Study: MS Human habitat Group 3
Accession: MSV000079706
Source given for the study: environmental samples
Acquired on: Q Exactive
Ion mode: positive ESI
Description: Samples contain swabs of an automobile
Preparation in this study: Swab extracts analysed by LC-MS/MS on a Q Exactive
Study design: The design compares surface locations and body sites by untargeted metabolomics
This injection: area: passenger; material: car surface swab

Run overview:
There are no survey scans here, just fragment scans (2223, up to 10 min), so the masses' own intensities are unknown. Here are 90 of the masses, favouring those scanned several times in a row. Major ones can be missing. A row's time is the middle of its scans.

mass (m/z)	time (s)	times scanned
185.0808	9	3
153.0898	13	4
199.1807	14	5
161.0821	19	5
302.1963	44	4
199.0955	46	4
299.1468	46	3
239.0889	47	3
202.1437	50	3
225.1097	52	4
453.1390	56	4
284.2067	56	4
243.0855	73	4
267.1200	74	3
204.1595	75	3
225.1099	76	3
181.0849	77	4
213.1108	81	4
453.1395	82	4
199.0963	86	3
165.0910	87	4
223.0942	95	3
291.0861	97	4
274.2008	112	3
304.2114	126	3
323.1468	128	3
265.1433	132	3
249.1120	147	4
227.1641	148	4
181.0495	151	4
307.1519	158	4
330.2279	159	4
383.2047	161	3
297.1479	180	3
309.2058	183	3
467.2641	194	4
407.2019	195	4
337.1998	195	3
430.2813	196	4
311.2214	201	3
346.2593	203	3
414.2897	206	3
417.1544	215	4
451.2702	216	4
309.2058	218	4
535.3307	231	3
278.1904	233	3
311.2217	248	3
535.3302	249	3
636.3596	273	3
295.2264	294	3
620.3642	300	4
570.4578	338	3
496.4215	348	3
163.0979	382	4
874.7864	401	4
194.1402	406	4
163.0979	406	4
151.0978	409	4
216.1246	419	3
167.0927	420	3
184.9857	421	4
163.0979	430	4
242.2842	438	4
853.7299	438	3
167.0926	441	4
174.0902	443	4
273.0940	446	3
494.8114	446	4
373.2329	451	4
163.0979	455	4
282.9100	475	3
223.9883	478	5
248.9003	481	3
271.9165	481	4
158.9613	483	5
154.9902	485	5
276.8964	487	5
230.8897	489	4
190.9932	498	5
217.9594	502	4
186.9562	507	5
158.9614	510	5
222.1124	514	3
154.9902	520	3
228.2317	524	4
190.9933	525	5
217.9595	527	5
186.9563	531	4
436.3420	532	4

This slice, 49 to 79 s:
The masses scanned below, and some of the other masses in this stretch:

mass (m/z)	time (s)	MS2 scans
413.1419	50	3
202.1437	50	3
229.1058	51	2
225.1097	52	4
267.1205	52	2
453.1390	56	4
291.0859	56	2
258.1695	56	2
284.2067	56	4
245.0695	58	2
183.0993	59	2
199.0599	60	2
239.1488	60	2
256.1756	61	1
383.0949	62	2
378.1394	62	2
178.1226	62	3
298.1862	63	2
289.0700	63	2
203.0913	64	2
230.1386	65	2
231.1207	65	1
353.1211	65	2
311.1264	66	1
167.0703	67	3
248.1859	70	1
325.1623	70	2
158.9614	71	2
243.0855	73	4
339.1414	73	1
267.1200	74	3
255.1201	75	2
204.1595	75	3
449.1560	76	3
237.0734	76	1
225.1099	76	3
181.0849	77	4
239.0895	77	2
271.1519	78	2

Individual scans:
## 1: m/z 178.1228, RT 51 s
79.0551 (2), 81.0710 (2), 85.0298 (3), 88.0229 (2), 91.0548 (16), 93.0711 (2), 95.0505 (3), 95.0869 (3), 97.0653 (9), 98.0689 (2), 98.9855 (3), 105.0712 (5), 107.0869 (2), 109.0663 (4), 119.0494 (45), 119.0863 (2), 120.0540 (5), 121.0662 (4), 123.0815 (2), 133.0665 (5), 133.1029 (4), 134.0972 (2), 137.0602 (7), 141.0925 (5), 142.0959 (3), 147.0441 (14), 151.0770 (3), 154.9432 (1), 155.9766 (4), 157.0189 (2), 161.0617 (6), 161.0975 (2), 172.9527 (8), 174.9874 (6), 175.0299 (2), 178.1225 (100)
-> Ion formula probably C11H16NO+.
Peak formulas, by exact mass: 91.0548 C7H7+ (C4H9NO lost); 97.0653 C6H9O+ (C5H7N lost); 119.0494 C8H7O+ (C3H9N lost); 119.0863 C9H11+ (C2H5NO lost); 178.1225 C11H16NO+ (precursor)

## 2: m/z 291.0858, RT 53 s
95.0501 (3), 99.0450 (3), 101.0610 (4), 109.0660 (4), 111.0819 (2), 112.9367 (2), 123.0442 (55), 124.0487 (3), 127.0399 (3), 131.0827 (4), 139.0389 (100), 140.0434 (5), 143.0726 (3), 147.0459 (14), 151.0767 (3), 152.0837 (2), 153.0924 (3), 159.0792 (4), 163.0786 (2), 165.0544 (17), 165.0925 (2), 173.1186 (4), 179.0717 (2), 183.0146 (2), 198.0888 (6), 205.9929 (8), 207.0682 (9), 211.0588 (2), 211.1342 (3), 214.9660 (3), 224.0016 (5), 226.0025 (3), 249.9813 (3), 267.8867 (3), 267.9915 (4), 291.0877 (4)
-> [M+H]+ of C15H14O6; probably epicatechin, Oc1cc(O)c2c(c1)OC(c1ccc(O)c(O)c1)C(O)C2 or a near isomer.
Peak formulas, by exact mass: 123.0442 C7H7O2+ (C8H8O4 lost); 139.0389 C7H7O3+ (C8H8O3 lost); 165.0544 C9H9O3+ (C6H6O3 lost); 291.0877 C15H15O6+ (precursor)
Ranked candidates for C15H14O6 [M+H]+: epicatechin, Oc1cc(O)c2c(c1)OC(c1ccc(O)c(O)c1)C(O)C2 0.42; Oc1cc(O)c(CC2OC2c2ccc(O)c(O)c2)c(O)c1 0.03; something else 0.55

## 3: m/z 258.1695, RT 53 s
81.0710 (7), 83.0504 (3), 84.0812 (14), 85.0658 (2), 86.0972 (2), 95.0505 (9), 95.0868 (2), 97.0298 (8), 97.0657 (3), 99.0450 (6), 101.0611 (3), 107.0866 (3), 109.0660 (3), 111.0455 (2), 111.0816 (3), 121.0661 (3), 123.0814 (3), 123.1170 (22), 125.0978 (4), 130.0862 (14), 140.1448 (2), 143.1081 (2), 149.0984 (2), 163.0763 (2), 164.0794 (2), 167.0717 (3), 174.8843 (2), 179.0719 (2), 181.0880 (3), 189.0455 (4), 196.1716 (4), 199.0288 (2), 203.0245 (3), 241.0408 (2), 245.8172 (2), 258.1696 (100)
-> Ion formula probably C13H24NO4+. This scan alone may not settle the call.
Peak formulas, by exact mass: 81.0710 C6H9+ (C7H15NO4 lost); 84.0812 C5H10N+ (C8H14O4 lost); 85.0658 C5H9O+ (C8H15NO3 lost); 86.0972 C5H12N+ (C8H12O4 lost); 97.0657 C6H9O+ (C7H15NO3 lost); 99.0450 C5H7O2+ (C8H17NO2 lost); 107.0866 C8H11+ (C5H13NO4 lost); 111.0816 C7H11O+ (C6H13NO3 lost); 123.1170 C9H15+ (C4H9NO4 lost); 130.0862 C6H12NO2+ (C7H12O2 lost); 163.0763 C10H11O2+; 258.1696 C13H24NO4+ (precursor)

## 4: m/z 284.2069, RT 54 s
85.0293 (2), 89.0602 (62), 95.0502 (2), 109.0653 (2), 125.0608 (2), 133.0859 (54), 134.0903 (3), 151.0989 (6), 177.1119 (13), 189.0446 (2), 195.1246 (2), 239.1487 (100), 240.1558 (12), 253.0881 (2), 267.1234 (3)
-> Tentatively 3,6,9,12,15-Pentaoxaheptadecan-1-ol, CCOCCOCCOCCOCCOCCO (C12H26O6, [M+NH4]+). Likely class: Organooxygen compounds.
Peak formulas, by exact mass: 89.0602 C4H9O2+; 133.0859 C6H13O3+; 239.1487 C10H23O6+ (C2H7N lost)
Ranked candidates for C12H26O6 [M+NH4]+: 3,6,9,12,15-Pentaoxaheptadecan-1-ol, CCOCCOCCOCCOCCOCCO 0.54; something else 0.46

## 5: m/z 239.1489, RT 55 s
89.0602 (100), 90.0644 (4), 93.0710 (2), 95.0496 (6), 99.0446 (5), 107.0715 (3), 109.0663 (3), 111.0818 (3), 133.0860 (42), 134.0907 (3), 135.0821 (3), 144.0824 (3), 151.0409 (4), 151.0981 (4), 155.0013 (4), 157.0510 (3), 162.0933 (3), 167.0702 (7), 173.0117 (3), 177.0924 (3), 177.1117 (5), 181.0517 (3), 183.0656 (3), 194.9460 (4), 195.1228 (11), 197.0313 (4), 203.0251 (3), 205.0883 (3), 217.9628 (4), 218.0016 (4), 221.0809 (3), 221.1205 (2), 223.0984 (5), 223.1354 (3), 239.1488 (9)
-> [M+H]+ of C10H22O6; a weak lead is pentaethylene glycol, OCCOCCOCCOCCOCCO or something close to it. This scan alone may not settle the call.
Peak formulas, by exact mass: 89.0602 C4H9O2+ (C6H14O4 lost); 95.0496 C6H7O+; 99.0446 C5H7O2+; 133.0860 C6H13O3+ (C4H10O3 lost); 177.1117 C8H17O4+ (C2H6O2 lost); 195.1228 C8H19O5+ (C2H4O lost); 239.1488 C10H23O6+ (precursor)
Ranked candidates for C10H22O6 [M+H]+: pentaethylene glycol, OCCOCCOCCOCCOCCO 0.46; something else 0.54

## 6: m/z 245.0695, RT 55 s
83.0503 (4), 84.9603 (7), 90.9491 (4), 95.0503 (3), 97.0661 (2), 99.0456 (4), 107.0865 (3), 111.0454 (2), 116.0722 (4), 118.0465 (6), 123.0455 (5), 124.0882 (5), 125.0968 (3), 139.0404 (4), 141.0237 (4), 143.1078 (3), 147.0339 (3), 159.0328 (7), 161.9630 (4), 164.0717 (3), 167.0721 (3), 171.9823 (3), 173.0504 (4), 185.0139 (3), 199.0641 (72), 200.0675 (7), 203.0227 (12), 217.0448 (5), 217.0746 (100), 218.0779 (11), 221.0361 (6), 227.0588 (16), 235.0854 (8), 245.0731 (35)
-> Reads as metal adduct ion. This scan alone may not settle the call.

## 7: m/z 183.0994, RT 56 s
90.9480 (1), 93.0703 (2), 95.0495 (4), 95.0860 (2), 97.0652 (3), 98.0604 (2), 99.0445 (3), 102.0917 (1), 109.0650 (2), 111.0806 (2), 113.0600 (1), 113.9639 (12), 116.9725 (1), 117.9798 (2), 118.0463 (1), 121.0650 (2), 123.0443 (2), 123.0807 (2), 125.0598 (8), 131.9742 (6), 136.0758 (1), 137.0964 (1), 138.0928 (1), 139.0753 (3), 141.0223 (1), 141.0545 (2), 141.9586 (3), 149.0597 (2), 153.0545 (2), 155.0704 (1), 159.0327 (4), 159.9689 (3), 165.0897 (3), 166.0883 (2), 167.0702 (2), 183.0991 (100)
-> The ion is C6H11N6O+. Possibly formed in the source.

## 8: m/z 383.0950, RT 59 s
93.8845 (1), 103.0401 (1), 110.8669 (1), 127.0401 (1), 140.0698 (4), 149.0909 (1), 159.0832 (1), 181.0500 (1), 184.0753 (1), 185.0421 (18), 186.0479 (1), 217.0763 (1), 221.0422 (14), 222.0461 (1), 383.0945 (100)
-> Likely formula C15H20O10 ([M+Na]+, ion C15H20NaO10+).
Peak formulas, by exact mass: 103.0401 C4H7O3+; 127.0401 C6H7O3+; 181.0500 C9H9O4+; 185.0421 C6H10NaO5+ (C9H10O5 lost); 221.0422 C9H10NaO5+ (C6H10O5 lost); 383.0945 C15H20NaO10+ (precursor)
Ranked candidates for C15H20O10 [M+Na]+: Benzoic acid + 1O, 2MeO, O-Hex, COc1cc(C(=O)OC2OC(CO)C(O)C(O)C2O)cc(OC)c1O 0.11; Glucosyringic acid, COc1cc(C(=O)O)cc(OC)c1OC1OC(CO)C(O)C(O)C1O 0.10; COc1cc(C(=O)OC2OC(CO)C(O)C(O)C2O)cc(O)c1OC 0.06; something else 0.73

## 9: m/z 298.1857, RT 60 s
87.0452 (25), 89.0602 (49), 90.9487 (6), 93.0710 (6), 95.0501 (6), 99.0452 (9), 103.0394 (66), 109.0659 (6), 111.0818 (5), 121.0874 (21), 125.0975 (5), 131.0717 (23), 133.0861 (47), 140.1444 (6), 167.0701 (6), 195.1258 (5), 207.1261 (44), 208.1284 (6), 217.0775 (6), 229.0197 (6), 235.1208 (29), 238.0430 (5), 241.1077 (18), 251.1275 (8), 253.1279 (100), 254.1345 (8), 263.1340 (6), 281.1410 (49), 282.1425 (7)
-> Ion formula probably C12H28NO7+. This scan alone may not settle the call.
Peak formulas, by exact mass: 87.0452 C4H7O2+; 89.0602 C4H9O2+; 93.0710 C7H9+; 95.0501 C6H7O+; 99.0452 C5H7O2+; 103.0394 C4H7O3+; 109.0659 C7H9O+; 133.0861 C6H13O3+ (C6H15NO4 lost); 167.0701 C9H11O3+; 207.1261 C12H17NO2+•; 253.1279 C10H21O7+ (C2H7N lost)

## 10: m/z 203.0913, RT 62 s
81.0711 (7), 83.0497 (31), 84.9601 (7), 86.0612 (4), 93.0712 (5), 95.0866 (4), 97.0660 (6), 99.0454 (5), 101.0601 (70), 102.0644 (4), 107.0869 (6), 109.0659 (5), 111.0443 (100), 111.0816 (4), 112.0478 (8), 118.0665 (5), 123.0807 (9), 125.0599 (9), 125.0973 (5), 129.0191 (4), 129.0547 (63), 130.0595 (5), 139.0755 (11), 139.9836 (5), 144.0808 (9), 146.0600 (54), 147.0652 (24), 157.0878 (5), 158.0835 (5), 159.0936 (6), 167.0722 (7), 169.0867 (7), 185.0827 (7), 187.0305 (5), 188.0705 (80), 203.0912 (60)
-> Ion formula probably C9H15O5+.
Peak formulas, by exact mass: 83.0497 C5H7O+ (C4H8O4 lost); 95.0866 C7H11+ (C2H4O5 lost); 101.0601 C5H9O2+ (C4H6O3 lost); 109.0659 C7H9O+ (C2H6O4 lost); 111.0443 C6H7O2+ (C3H8O3 lost); 125.0599 C7H9O2+ (C2H6O3 lost); 129.0191 C5H5O4+ (C4H10O lost); 129.0547 C6H9O3+ (C3H6O2 lost); 139.0755 C8H11O2+ (CH2O2 + H2O lost); 203.0912 C9H15O5+ (precursor)

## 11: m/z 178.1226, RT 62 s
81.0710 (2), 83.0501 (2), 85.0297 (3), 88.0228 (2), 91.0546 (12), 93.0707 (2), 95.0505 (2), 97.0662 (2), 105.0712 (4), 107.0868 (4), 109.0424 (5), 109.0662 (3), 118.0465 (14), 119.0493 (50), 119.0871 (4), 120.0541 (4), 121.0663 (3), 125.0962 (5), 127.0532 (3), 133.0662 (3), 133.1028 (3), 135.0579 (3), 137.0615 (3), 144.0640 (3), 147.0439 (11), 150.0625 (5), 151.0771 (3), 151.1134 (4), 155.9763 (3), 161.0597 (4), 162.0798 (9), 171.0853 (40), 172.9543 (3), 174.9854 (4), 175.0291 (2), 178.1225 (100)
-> Ion formula probably C11H16NO+.

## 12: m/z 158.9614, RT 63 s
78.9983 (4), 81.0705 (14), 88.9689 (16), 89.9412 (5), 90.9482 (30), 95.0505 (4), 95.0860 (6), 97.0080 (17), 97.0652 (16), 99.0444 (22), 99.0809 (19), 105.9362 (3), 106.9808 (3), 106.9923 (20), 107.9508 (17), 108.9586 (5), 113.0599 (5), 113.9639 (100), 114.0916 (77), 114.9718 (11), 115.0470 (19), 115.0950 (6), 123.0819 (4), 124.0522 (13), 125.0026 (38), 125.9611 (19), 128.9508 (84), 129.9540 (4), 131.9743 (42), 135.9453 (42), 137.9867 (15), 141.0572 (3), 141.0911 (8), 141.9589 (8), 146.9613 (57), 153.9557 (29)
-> Reads as salt cluster ion.

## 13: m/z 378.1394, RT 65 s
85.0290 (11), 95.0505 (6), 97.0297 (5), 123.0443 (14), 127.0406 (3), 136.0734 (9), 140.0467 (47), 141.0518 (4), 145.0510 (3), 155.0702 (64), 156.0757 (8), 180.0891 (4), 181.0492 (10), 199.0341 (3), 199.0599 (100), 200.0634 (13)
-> Appears at about the same time as scan 8, and the two masses fit one molecule, C15H20O10, as [M+Na]+ there and [M+NH4]+ here. Glucosyringic acid, COc1cc(C(=O)O)cc(OC)c1OC1OC(CO)C(O)C(O)C1O or a close isomer (C15H20O10, [M+NH4]+).
Peak formulas, by exact mass: 85.0290 C4H5O2+; 123.0443 C7H7O2+; 140.0467 C7H8O3+•; 155.0702 C8H11O3+; 181.0492 C9H9O4+ (C6H15NO6 lost); 199.0599 C9H11O5+ (C6H13NO5 lost)
Ranked candidates for C15H20O10 [M+NH4]+: Glucosyringic acid, COc1cc(C(=O)O)cc(OC)c1OC1OC(CO)C(O)C(O)C1O 0.40; Benzoic acid + 1O, 2MeO, O-Hex, COc1cc(C(=O)OC2OC(CO)C(O)C(O)C2O)cc(OC)c1O 0.12; something else 0.48

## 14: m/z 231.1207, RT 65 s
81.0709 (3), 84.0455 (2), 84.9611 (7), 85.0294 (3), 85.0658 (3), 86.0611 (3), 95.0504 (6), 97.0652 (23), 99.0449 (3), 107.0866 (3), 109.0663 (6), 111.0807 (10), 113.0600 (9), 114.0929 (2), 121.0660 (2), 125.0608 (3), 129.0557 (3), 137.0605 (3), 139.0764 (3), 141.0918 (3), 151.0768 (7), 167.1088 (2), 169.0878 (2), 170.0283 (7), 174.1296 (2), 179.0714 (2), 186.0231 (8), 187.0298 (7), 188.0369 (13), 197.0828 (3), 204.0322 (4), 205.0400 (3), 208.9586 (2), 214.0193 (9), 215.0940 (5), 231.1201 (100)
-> Ion formula probably C9H20NaO5+. Another ion of the same compound would help confirm this.

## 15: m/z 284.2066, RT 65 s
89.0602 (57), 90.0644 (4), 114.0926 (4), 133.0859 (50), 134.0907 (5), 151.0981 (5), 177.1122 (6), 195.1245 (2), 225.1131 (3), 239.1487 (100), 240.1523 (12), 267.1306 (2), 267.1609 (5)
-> Tentatively 3,6,9,12,15-Pentaoxaheptadecan-1-ol, CCOCCOCCOCCOCCOCCO (C12H26O6, [M+NH4]+).
Peak formulas, by exact mass: 89.0602 C4H9O2+; 133.0859 C6H13O3+; 239.1487 C10H23O6+ (C2H7N lost)
Ranked candidates for C12H26O6 [M+NH4]+: 3,6,9,12,15-Pentaoxaheptadecan-1-ol, CCOCCOCCOCCOCCOCCO 0.54; something else 0.46

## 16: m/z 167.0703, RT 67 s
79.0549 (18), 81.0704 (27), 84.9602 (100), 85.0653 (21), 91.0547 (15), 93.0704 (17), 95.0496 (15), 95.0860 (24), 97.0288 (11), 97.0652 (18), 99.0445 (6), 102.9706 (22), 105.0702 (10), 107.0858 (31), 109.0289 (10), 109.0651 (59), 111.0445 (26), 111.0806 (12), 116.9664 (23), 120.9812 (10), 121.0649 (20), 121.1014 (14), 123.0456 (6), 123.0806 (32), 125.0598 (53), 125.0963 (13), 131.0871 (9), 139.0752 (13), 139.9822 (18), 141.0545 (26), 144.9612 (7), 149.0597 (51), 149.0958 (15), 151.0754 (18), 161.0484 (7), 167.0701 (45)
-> Likely formula C9H10O3 ([M+H]+, ion C9H11O3+).
Peak formulas, by exact mass: 79.0549 C6H7+ (C3H4O3 lost); 81.0704 C6H9+ (C3H2O3 lost); 85.0653 C5H9O+ (C4H2O2 lost); 91.0547 C7H7+ (C2H4O3 lost); 93.0704 C7H9+ (C2H2O3 lost); 95.0496 C6H7O+ (C3H4O2 lost); 95.0860 C7H11+ (C2O3 lost); 97.0288 C5H5O2+ (C4H6O lost); 97.0652 C6H9O+ (C3H2O2 lost); 99.0445 C5H7O2+ (C4H4O lost); 105.0702 C8H9+ (CH2O3 lost); 109.0289 C6H5O2+ (C3H6O lost); 109.0651 C7H9O+ (C2H2O2 lost); 111.0445 C6H7O2+ (C3H4O lost); 111.0806 C7H11O+ (C2O2 lost); 121.0649 C8H9O+ (CH2O2 lost); 125.0598 C7H9O2+ (C2H2O lost); 139.0752 C8H11O2+ (CO lost); 141.0545 C7H9O3+ (C2H2 lost); 149.0597 C9H9O2+ (H2O lost); 167.0701 C9H11O3+ (precursor)
Ranked candidates for C9H10O3 [M+H]+: 3-phenyllactic acid, O=C(O)C(O)Cc1ccccc1 0.06; 3-[5-(hydroxymethyl)furan-2-yl]-2-methylprop-2-enal, CC(C=O)=Cc1ccc(CO)o1 0.04; something else 0.90

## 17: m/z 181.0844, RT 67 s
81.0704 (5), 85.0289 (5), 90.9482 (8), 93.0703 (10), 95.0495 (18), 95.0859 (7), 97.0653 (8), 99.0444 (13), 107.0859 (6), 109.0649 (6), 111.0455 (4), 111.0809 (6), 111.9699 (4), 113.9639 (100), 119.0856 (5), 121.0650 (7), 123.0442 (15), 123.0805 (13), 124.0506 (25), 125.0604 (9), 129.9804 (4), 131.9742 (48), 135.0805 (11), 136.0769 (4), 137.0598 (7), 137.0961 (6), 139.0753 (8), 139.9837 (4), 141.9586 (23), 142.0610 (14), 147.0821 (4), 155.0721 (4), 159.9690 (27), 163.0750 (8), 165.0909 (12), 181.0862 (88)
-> Low-mass fragments fit 142.0610 C5H8N3O2+, 137.0961 C9H13O+, 125.0604 C7H9O2+, 124.0506 C5H6N3O+, 123.0442 C7H7O2+, 121.0650 C8H9O+, 111.0809 C7H11O+, 109.0649 C7H9O+, 107.0859 C8H11+, 99.0444 C5H7O2+, 97.0653 C6H9O+, 95.0859 C7H11+, 95.0495 C6H7O+, 93.0703 C7H9+, 85.0289 C4H5O2+. No confident formula. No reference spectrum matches.

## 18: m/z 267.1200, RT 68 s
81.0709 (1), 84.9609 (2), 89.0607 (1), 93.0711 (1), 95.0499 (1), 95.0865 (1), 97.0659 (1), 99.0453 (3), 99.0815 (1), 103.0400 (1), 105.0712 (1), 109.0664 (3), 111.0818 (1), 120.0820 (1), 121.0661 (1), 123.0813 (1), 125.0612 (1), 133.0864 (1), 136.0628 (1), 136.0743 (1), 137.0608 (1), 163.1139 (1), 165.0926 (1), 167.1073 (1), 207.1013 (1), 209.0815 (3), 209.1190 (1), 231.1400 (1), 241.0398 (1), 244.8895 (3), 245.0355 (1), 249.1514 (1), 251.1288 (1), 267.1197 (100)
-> Low-mass fragments fit 167.1073 C10H15O2+, 133.0864 C6H13O3+, 95.0499 C6H7O+. Possible markers: 133.0864 (polyethylene glycol unit). No confident formula. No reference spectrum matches.

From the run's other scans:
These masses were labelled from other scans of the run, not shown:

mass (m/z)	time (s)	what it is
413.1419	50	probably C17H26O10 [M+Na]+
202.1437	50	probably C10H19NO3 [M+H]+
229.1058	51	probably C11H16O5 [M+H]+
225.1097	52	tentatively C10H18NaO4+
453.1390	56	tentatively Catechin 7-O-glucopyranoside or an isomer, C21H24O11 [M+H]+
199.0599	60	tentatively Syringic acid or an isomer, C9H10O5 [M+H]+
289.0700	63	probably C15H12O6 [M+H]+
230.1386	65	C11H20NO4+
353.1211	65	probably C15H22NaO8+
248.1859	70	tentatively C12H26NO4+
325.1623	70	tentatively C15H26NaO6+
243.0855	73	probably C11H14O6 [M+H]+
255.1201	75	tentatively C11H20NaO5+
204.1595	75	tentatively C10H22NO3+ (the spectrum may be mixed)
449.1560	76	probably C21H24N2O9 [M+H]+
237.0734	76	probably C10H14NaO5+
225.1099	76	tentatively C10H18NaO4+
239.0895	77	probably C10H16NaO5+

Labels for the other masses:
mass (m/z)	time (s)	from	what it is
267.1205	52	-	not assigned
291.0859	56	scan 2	likely epicatechin or an isomer, C15H14O6 [M+H]+
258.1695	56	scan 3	tentatively C13H24NO4+
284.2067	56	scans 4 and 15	tentatively 3,6,9,12,15-Pentaoxaheptadecan-1-ol, C12H26O6 [M+NH4]+, usually a lab contaminant
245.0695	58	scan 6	probably a metal adduct ion
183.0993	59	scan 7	probably C6H11N6O+
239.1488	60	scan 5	tentatively pentaethylene glycol or an isomer, C10H22O6 [M+H]+, usually a lab contaminant
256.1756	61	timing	probably [M+NH4]+ of the molecule that gives 239.1488 (tentatively pentaethylene glycol or an isomer), usually a lab contaminant
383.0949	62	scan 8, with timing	probably [M+Na]+ of the molecule that gives 378.1394 (Glucosyringic acid or an isomer)
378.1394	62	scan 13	Glucosyringic acid or an isomer, C15H20O10 [M+NH4]+
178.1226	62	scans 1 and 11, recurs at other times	tentatively C11H16NO+ (perhaps background, or a peak's tail)
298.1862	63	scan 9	tentatively C12H28NO7+
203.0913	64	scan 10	tentatively C9H15O5+
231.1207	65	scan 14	tentatively C9H20NaO5+
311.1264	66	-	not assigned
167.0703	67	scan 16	probably C9H10O3 [M+H]+
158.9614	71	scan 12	probably a salt cluster ion
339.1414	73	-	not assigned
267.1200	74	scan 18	not assigned
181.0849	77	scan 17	not assigned
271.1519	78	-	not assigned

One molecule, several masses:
- At 60 s, 2 masses probably come from one molecule, tentatively pentaethylene glycol or an isomer (C10H22O6), usually a lab contaminant: 239.1488 [M+H]+ and 256.1756 [M+NH4]+.
- At 62 s, 2 masses probably come from one molecule, Glucosyringic acid or an isomer (C15H20O10): 378.1394 [M+NH4]+ and 383.0949 [M+Na]+.